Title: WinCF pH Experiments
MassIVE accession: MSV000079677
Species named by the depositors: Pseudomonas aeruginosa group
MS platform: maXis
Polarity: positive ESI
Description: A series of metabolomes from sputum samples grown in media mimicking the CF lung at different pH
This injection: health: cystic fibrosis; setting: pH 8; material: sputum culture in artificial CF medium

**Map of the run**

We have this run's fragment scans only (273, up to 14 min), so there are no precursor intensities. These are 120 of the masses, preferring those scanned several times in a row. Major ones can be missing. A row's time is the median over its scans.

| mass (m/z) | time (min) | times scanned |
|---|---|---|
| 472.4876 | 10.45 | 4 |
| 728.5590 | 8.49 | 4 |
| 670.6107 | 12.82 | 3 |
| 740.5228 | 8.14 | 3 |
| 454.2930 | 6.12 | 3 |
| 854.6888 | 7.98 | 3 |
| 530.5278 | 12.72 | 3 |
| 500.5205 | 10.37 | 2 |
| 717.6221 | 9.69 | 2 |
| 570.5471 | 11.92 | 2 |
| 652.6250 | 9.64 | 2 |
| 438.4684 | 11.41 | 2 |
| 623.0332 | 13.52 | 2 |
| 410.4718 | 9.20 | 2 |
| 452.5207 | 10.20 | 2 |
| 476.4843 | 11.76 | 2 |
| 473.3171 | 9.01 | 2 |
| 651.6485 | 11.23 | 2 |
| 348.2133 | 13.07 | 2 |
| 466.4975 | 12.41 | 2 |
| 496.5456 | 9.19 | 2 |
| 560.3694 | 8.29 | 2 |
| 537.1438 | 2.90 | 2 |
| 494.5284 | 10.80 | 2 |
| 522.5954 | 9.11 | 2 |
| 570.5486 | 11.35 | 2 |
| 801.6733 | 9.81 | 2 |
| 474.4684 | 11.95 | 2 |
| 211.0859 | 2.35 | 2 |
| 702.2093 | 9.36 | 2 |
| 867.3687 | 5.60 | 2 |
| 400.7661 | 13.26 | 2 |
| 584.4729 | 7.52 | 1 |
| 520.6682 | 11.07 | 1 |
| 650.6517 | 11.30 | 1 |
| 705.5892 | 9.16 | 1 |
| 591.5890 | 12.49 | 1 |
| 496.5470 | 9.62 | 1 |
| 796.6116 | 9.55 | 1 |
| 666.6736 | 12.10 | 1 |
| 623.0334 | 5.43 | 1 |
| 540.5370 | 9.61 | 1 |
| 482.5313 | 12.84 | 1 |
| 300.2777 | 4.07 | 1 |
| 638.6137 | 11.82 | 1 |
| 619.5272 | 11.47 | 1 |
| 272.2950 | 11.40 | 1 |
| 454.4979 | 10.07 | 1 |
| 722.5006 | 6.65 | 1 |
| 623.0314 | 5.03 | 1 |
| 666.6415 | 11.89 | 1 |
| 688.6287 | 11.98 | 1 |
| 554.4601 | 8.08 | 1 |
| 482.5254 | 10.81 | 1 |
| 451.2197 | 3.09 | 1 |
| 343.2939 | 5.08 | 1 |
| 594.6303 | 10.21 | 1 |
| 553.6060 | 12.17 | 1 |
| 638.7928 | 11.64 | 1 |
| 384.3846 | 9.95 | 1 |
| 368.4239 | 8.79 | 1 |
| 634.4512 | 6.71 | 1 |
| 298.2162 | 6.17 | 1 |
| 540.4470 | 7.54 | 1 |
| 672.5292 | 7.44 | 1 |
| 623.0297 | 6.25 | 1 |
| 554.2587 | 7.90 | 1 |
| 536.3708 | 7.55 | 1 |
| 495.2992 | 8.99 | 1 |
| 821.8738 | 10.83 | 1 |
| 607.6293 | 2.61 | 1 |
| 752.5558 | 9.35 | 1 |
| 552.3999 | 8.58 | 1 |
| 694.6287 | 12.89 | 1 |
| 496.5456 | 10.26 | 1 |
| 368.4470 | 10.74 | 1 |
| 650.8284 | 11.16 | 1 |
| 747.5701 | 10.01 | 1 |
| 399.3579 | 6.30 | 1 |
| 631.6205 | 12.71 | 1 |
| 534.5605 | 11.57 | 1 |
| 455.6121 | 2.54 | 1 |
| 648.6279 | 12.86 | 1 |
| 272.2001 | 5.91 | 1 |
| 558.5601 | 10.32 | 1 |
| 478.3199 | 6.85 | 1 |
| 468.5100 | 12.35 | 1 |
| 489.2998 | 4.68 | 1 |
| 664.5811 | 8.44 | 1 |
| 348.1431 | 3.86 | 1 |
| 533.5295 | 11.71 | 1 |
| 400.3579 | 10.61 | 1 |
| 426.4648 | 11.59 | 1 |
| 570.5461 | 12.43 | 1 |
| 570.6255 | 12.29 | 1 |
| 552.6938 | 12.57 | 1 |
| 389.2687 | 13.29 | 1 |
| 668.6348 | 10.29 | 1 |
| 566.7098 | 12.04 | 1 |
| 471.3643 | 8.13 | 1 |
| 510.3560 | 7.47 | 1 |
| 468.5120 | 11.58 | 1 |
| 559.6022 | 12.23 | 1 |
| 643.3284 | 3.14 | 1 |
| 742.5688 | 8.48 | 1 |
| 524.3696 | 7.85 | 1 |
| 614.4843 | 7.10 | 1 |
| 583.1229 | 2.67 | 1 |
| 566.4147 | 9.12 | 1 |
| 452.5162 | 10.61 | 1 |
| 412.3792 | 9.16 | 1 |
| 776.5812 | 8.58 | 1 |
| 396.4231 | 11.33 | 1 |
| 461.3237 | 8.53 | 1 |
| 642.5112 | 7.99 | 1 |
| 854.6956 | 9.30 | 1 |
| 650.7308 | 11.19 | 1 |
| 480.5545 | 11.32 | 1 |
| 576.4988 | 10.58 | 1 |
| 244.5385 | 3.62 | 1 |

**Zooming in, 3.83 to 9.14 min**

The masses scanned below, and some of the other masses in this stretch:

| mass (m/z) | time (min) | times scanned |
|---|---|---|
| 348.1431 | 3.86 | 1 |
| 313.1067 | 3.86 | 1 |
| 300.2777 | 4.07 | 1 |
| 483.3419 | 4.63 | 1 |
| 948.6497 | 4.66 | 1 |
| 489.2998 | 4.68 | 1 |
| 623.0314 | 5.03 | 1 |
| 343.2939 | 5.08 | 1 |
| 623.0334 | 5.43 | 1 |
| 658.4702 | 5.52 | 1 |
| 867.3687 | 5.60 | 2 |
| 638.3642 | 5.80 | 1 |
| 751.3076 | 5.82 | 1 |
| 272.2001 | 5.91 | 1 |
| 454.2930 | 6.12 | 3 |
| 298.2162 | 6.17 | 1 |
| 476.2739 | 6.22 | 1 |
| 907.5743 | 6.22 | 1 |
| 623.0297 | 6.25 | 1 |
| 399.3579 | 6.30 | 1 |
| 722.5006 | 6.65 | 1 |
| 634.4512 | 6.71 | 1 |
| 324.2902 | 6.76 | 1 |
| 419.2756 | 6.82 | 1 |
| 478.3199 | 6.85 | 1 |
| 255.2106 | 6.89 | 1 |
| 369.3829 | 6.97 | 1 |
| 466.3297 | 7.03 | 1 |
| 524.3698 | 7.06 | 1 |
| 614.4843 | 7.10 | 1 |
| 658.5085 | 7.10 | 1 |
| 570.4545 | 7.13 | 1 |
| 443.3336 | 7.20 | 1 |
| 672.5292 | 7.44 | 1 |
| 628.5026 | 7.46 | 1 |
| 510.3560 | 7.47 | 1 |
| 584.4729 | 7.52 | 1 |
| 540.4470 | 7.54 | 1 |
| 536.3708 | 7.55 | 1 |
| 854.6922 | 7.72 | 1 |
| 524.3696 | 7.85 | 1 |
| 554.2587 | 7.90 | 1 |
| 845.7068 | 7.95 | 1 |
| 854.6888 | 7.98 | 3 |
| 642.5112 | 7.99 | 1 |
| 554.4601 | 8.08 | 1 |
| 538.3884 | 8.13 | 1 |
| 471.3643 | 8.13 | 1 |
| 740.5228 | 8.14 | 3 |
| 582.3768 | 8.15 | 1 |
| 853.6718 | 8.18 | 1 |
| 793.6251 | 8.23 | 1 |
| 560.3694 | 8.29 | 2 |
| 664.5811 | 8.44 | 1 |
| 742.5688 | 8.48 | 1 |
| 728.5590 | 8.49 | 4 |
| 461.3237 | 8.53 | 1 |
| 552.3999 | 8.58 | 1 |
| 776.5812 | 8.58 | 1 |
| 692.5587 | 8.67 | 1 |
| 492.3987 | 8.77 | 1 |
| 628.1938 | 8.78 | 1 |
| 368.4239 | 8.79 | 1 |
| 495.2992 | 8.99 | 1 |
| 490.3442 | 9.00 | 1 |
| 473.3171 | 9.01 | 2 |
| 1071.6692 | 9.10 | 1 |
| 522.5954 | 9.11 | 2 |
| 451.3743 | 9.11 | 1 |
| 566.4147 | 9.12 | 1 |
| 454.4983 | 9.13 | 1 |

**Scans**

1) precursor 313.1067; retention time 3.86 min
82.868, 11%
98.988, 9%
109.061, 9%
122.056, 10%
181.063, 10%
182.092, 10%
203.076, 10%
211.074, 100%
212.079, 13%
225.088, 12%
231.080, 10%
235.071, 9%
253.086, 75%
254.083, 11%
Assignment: C18H17O5+; most likely C18H16O5 as [M+H]+. No structure assigned. Estimated probability 0.85.
Assigned peaks: 211.074 C14H11O2+; 231.080 C17H11O+; 253.086 C16H13O3+ loss of C2H4O2

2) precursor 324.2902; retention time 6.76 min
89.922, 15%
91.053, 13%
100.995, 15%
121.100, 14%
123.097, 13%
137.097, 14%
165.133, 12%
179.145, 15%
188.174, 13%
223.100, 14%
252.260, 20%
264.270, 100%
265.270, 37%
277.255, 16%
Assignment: Tentative composition C20H38NO2+. Some main peaks are unassigned, so the spectrum may be mixed.

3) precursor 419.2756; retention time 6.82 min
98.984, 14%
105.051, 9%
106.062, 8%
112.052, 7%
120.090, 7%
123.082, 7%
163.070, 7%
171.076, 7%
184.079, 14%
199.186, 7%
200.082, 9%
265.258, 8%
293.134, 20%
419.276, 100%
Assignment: Tentative composition C23H40NaO5+. This ion alone may not settle the call.

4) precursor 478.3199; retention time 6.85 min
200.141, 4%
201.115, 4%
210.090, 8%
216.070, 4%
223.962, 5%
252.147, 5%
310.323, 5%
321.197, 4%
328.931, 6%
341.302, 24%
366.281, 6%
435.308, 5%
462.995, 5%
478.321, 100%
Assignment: Unassigned.

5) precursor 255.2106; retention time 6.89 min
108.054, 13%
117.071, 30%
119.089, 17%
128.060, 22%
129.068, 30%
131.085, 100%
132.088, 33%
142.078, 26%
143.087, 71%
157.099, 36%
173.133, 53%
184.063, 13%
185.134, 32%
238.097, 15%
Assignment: Tentative composition C19H27+.

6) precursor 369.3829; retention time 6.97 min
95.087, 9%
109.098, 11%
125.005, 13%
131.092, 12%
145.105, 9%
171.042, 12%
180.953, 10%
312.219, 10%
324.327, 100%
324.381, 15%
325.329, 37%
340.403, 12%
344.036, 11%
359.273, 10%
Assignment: Tentative composition C23H49N2O+. Some main peaks are unassigned, so the spectrum may be mixed.

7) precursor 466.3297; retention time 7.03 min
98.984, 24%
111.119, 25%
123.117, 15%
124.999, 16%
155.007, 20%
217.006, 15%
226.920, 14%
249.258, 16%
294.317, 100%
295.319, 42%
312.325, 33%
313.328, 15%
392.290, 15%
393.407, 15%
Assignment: Tentative composition C23H49NO6P+.

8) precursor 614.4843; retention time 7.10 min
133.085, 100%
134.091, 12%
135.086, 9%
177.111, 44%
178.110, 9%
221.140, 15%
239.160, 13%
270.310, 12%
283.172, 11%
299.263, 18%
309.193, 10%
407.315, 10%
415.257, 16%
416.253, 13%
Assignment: C31H68NO10+; most likely C31H64O10 as [M+NH4]+. No structure assigned. Estimated probability 0.75.
Assigned peaks: 133.085 C6H13O3+; 177.111 C8H17O4+; 221.140 C13H19NO2+•
Candidates for C31H64O10 [M+NH4]+, with the chance of each: CCCCCCCCCCCCCOCCOCCOCCOCCOCCOCCOCCOCCOCCO, p=0.20; CC(C)CCCCCCCCCCOCCOCCOCCOCCOCCOCCOCCOCCOCCO, p=0.05; CCCCCCCCCCC(C)COCCOCCOCCOCCOCCOCCOCCOCCOCCO, p=0.03; CCCCCCCOCCOCCOCCOCCOCCOCCOCCOCCOCCOCCCCCC, p=0.03; CCCCCCCCOCCOCCOCCOCCOCCOCCOCCOCCOCCOCC(C)CC, p=0.03; none of these, p=0.66

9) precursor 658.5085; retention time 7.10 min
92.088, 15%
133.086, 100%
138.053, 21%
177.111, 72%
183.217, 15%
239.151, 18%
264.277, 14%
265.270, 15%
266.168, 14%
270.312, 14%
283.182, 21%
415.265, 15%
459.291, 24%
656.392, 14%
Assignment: C33H72NO11+; most likely C33H68O11 as [M+NH4]+. No structure assigned.

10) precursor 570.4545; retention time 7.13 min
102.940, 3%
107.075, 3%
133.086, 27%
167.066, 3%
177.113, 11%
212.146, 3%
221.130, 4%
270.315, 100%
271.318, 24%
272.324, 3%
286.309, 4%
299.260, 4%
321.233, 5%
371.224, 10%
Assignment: Tentative composition C29H64NO9+. A better scan would help confirm this. Estimated probability 0.81.
Assigned peaks: 133.086 C6H13O3+; 177.113 C8H17O4+; 270.315 C18H40N+; 286.309 C18H40NO+

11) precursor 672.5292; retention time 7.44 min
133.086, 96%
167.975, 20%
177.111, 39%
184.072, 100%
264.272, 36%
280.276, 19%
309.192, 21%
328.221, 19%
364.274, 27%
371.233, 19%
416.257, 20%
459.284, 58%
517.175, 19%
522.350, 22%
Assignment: Low-mass fragments fit 133.086 C6H13O3+. Often a marker: 133.086 (polyethylene glycol unit); isomers are possible.

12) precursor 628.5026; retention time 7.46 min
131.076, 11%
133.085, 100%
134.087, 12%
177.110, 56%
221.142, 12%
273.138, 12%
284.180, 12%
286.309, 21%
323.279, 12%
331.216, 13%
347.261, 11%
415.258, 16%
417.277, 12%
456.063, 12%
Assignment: Tentative composition C32H70NO10+. A better scan would help confirm this.

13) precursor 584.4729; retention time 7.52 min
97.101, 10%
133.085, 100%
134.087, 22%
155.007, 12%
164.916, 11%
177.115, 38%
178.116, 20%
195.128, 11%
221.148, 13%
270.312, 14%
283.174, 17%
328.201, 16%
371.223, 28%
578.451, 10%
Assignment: Tentative composition C30H66NO9+. Estimated probability 0.75.
Assigned peaks: 97.101 C7H13+; 133.085 C6H13O3+; 177.115 C11H15NO+•; 283.174 C12H27O7+

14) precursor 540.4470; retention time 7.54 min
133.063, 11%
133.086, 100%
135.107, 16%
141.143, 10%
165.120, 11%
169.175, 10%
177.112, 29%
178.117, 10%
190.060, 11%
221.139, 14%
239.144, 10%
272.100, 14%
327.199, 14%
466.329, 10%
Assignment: C28H62NO8+; most likely C28H58O8 as [M+NH4]+. No structure assigned. Estimated probability 0.75. Class: Organooxygen compounds.
Assigned peaks: 327.199 C14H31O8+
Candidates for C28H58O8 [M+NH4]+, with the chance of each: CCCCCCCCCCCCCCOCCOCCOCCOCCOCCOCCOCCO, p=0.44; CCCCCCCCCCOCCOCCOCCOCCOCCOCCOCCOCCCC, p=0.04; none of these, p=0.52

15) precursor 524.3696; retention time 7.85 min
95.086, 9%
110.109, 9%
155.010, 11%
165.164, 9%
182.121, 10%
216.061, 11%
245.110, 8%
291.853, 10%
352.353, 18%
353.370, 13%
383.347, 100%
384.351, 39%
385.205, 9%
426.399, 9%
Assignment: Composition C26H55NO7P+; not identified further. A better scan would help confirm this.

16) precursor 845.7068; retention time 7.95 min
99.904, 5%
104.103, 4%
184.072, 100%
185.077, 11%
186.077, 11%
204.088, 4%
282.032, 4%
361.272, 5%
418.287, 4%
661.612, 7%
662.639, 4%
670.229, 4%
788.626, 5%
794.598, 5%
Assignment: Tentatively the lipid PC O-40:2 (C48H94NO7P, [M+NH4]+). A better scan would help confirm this. Estimated probability 0.68.
Assigned peaks: 361.272 C23H37O3+

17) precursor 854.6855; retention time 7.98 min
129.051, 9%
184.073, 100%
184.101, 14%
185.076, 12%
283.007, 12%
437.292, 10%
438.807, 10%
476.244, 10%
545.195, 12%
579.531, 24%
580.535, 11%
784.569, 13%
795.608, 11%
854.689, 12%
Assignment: Tentative composition C49H94N2O7P+.

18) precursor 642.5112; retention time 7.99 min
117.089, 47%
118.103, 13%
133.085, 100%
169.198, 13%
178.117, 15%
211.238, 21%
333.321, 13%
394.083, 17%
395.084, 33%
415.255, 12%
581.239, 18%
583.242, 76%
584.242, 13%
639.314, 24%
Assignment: Tentative composition C33H72NO10+. A better scan would help confirm this. Some main peaks are unassigned, so the spectrum may be mixed.

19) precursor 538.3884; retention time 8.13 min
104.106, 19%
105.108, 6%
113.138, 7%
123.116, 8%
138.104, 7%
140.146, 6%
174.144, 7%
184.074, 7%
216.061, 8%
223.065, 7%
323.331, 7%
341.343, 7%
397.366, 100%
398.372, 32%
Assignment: Tentative composition C27H57NO7P+. Estimated probability 0.82.
Assigned peaks: 104.106 C5H14NO+; 123.116 C9H15+; 184.074 C5H15NO4P+; 323.331 C22H43O+; 341.343 C22H45O2+; 397.366 C25H49O3+

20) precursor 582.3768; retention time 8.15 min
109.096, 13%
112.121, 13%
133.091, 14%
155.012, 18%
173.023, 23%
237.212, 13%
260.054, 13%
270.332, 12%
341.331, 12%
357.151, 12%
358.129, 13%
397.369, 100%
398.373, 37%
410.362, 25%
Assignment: Tentative composition C28H57NO9P+. Estimated probability 0.84.
Assigned peaks: 397.369 C25H49O3+; 410.362 C25H48NO3+

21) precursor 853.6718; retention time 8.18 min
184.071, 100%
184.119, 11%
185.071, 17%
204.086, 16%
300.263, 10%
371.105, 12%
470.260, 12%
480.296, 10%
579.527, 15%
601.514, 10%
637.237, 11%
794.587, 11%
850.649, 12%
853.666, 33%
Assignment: Tentative composition C47H95N2NaO7P+. This ion alone may not settle the call. Estimated probability 0.51.

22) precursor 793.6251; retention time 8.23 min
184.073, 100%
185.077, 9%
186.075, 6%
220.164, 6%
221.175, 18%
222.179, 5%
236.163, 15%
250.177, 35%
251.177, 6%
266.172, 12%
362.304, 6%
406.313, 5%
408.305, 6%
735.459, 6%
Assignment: Tentative composition C46H86N2O6P+. A better scan would help confirm this. Estimated probability 0.51.
Assigned peaks: 184.073 C5H15NO4P+; 236.163 C14H22NO2+; 362.304 C23H40NO2+

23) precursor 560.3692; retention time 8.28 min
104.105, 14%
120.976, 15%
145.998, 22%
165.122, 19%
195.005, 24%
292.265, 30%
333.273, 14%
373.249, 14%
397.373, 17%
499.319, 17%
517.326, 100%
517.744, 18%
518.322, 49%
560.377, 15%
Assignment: Tentatively the lipid LPE 22:0 (C27H56NO7P, [M+Na]+). Estimated probability 0.52.
Assigned peaks: 145.998 C2H6NNaO3P+; 292.265 C19H34NO+; 499.319 C25H49NaO6P+ loss of C2H7NO; 517.326 C25H51NaO7P+ loss of C2H5N; 518.322 C24H50NNaO7P+ loss of C3H6

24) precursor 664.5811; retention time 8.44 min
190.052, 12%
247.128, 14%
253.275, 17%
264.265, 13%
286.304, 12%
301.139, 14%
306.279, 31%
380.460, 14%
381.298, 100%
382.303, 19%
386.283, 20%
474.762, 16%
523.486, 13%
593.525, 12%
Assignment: Tentative composition C39H79NNaO5+. This ion alone may not settle the call.

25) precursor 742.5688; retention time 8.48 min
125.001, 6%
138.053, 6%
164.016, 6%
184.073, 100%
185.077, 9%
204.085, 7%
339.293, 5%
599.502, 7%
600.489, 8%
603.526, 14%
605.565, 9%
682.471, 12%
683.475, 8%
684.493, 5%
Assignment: Tentative composition C42H81NO7P+. A better scan would help confirm this. Estimated probability 0.52.
Assigned peaks: 125.001 C2H6O4P+; 184.073 C5H15NO4P+; 599.502 C39H67O4+; 684.493 C38H71NO7P+ loss of C4H10

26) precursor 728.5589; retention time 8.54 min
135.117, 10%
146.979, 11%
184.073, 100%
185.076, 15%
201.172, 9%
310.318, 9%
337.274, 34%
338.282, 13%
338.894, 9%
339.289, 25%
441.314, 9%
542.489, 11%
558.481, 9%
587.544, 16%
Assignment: Tentative composition C41H79NO7P+. Estimated probability 0.58.
Assigned peaks: 135.117 C10H15+; 184.073 C5H15NO4P+; 337.274 C21H37O3+; 339.289 C21H39O3+; 441.314 C25H46O4P+

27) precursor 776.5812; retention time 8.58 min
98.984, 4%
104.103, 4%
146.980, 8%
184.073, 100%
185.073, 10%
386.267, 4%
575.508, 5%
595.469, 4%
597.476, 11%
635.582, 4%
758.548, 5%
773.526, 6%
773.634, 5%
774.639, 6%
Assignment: Probably PC O-34:2;O2, C42H82NO9P, as [M+H]+. Estimated probability 0.75.
Assigned peaks: 98.984 H4O4P+; 184.073 C5H15NO4P+

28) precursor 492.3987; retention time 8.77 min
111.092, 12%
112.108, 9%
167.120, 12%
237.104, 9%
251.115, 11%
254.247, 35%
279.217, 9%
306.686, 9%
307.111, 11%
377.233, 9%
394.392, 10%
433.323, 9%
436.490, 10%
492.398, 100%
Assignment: Precursor loses C3H9N to 433.323. Low-mass fragments fit 111.092 C6H11N2+.

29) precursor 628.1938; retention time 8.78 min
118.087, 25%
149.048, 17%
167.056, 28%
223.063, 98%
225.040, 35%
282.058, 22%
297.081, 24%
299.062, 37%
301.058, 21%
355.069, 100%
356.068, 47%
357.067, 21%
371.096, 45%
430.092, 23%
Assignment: Likely siloxane background ion. A better scan would help confirm this. Estimated probability 0.93.

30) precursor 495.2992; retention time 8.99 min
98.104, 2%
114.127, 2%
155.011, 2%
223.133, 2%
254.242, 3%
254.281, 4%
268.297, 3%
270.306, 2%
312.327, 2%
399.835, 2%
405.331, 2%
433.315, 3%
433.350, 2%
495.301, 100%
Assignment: Composition C29H45NaO3P+; not identified further. This ion alone may not settle the call.

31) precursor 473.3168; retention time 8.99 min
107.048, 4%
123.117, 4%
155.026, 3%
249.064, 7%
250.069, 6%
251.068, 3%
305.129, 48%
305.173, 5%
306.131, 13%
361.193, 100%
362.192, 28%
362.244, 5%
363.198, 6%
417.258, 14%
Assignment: C29H46O3P+; most likely C29H45O3P as [M+H]+. No structure assigned. A better scan would help confirm this. Estimated probability 0.84.
Assigned peaks: 305.129 C17H22O3P+; 361.193 C21H30O3P+
Candidates for C29H45O3P [M+H]+, with the chance of each: bis(2,4-ditert-butylphenyl) methyl phosphite, COP(Oc1ccc(C(C)(C)C)cc1C(C)(C)C)Oc1ccc(C(C)(C)C)cc1C(C)(C)C, p=0.24; CC(C)(C)c1ccc(OP(C)(=O)Oc2ccc(C(C)(C)C)cc2C(C)(C)C)c(C(C)(C)C)c1, p=0.07; Cc1cc(C(C)(C)C)c(OP(O)Oc2ccc(C(C)(C)C)cc2C(C)(C)C)c(C(C)(C)C)c1, p=0.03; none of these, p=0.66

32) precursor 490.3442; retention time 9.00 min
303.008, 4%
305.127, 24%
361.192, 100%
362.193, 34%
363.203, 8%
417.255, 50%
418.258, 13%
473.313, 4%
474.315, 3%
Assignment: Appears at about the same time as scan 31, and together they fit one molecule, C29H45O3P, as [M+H]+ there and [M+NH4]+ here. Going by this scan only: Tentative composition C31H44N3O2+. A better scan would help confirm this. Estimated probability 0.78.
Assigned peaks: 305.127 C19H17N2O2+; 361.192 C23H25N2O2+; 417.255 C27H33N2O2+ loss of C4H11N

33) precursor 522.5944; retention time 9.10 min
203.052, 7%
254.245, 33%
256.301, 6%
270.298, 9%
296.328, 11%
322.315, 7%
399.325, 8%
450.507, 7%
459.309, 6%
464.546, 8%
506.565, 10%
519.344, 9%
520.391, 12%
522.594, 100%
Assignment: Tentative composition C36H76N+. A better scan would help confirm this.

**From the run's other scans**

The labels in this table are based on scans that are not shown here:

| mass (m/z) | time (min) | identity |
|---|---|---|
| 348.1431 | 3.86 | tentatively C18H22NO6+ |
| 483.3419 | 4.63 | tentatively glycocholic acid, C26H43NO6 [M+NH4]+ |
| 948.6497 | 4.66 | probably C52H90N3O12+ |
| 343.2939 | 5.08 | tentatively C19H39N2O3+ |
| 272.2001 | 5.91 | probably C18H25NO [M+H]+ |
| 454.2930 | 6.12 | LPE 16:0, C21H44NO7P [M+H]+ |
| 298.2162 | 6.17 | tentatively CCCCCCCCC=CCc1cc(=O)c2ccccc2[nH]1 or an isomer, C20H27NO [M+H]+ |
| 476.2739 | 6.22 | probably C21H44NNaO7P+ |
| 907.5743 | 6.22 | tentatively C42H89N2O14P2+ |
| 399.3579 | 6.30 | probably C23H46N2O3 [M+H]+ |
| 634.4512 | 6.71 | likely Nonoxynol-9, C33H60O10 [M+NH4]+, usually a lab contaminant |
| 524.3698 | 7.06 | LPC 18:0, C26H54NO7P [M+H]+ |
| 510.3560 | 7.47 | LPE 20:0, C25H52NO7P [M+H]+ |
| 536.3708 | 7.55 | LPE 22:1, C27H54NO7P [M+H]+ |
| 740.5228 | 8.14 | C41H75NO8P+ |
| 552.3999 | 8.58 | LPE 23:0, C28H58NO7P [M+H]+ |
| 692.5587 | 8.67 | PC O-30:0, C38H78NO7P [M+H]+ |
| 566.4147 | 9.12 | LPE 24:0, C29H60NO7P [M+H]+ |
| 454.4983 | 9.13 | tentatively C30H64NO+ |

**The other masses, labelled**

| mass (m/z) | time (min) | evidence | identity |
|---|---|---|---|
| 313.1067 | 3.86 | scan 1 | probably C18H16O5 [M+H]+ |
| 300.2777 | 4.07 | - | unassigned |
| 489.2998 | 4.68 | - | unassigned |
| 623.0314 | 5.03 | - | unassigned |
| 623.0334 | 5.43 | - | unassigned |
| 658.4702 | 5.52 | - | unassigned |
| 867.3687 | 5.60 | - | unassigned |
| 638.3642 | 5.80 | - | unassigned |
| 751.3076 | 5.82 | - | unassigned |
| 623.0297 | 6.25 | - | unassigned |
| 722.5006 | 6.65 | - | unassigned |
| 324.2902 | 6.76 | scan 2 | tentatively C20H38NO2+ (the spectrum may be mixed) |
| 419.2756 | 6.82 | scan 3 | tentatively C23H40NaO5+ |
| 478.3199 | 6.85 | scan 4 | unassigned |
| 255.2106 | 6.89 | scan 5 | tentatively C19H27+ |
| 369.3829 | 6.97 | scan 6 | tentatively C23H49N2O+ (the spectrum may be mixed) |
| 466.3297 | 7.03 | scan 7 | tentatively C23H49NO6P+ |
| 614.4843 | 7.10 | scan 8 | probably C31H64O10 [M+NH4]+ |
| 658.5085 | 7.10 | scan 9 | probably C33H68O11 [M+NH4]+ |
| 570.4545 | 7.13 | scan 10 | tentatively C29H64NO9+ |
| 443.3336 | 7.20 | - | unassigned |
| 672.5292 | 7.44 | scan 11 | unassigned |
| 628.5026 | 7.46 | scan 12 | tentatively C32H70NO10+ |
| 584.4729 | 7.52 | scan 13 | tentatively C30H66NO9+ |
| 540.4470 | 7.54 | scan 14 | probably C28H58O8 [M+NH4]+ |
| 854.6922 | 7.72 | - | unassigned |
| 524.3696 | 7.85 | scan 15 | probably C26H55NO7P+ |
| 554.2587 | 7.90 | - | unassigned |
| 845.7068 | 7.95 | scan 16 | tentatively PC O-40:2, C48H94NO7P [M+NH4]+ |
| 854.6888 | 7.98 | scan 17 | perhaps an isotope peak of C49H94N2O7P+ |
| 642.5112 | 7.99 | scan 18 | tentatively C33H72NO10+ (the spectrum may be mixed) |
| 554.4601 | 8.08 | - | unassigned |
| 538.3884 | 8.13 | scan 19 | tentatively C27H57NO7P+ |
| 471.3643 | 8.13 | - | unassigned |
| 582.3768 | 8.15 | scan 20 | tentatively C28H57NO9P+ |
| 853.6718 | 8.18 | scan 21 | tentatively C47H95N2NaO7P+ |
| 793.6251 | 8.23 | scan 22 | tentatively C46H86N2O6P+ |
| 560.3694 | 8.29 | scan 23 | tentatively LPE 22:0, C27H56NO7P [M+Na]+ |
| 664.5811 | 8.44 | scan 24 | tentatively C39H79NNaO5+ |
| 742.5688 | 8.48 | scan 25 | tentatively C42H81NO7P+ |
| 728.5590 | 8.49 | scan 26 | tentatively C41H79NO7P+ |
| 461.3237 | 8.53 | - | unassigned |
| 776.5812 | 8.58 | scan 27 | likely PC O-34:2;O2, C42H82NO9P [M+H]+ |
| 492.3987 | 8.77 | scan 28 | unassigned |
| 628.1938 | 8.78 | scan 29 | probably a siloxane background ion |
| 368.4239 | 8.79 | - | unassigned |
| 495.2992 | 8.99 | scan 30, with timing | probably [M+Na]+ of the molecule that gives 473.3171 (C29H45O3P) |
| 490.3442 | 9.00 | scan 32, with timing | tentatively C31H44N3O2+, though it may just be [M+NH4]+ of the molecule that gives 473.3171 (C29H45O3P) |
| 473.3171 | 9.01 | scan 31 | probably C29H45O3P [M+H]+ |
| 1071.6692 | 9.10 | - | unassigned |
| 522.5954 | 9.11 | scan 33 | tentatively C36H76N+ |
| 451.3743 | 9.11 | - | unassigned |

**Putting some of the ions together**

- At 9.01 min, 2 masses probably come from one molecule, C29H45O3P: 473.3171 [M+H]+ and 495.2992 [M+Na]+.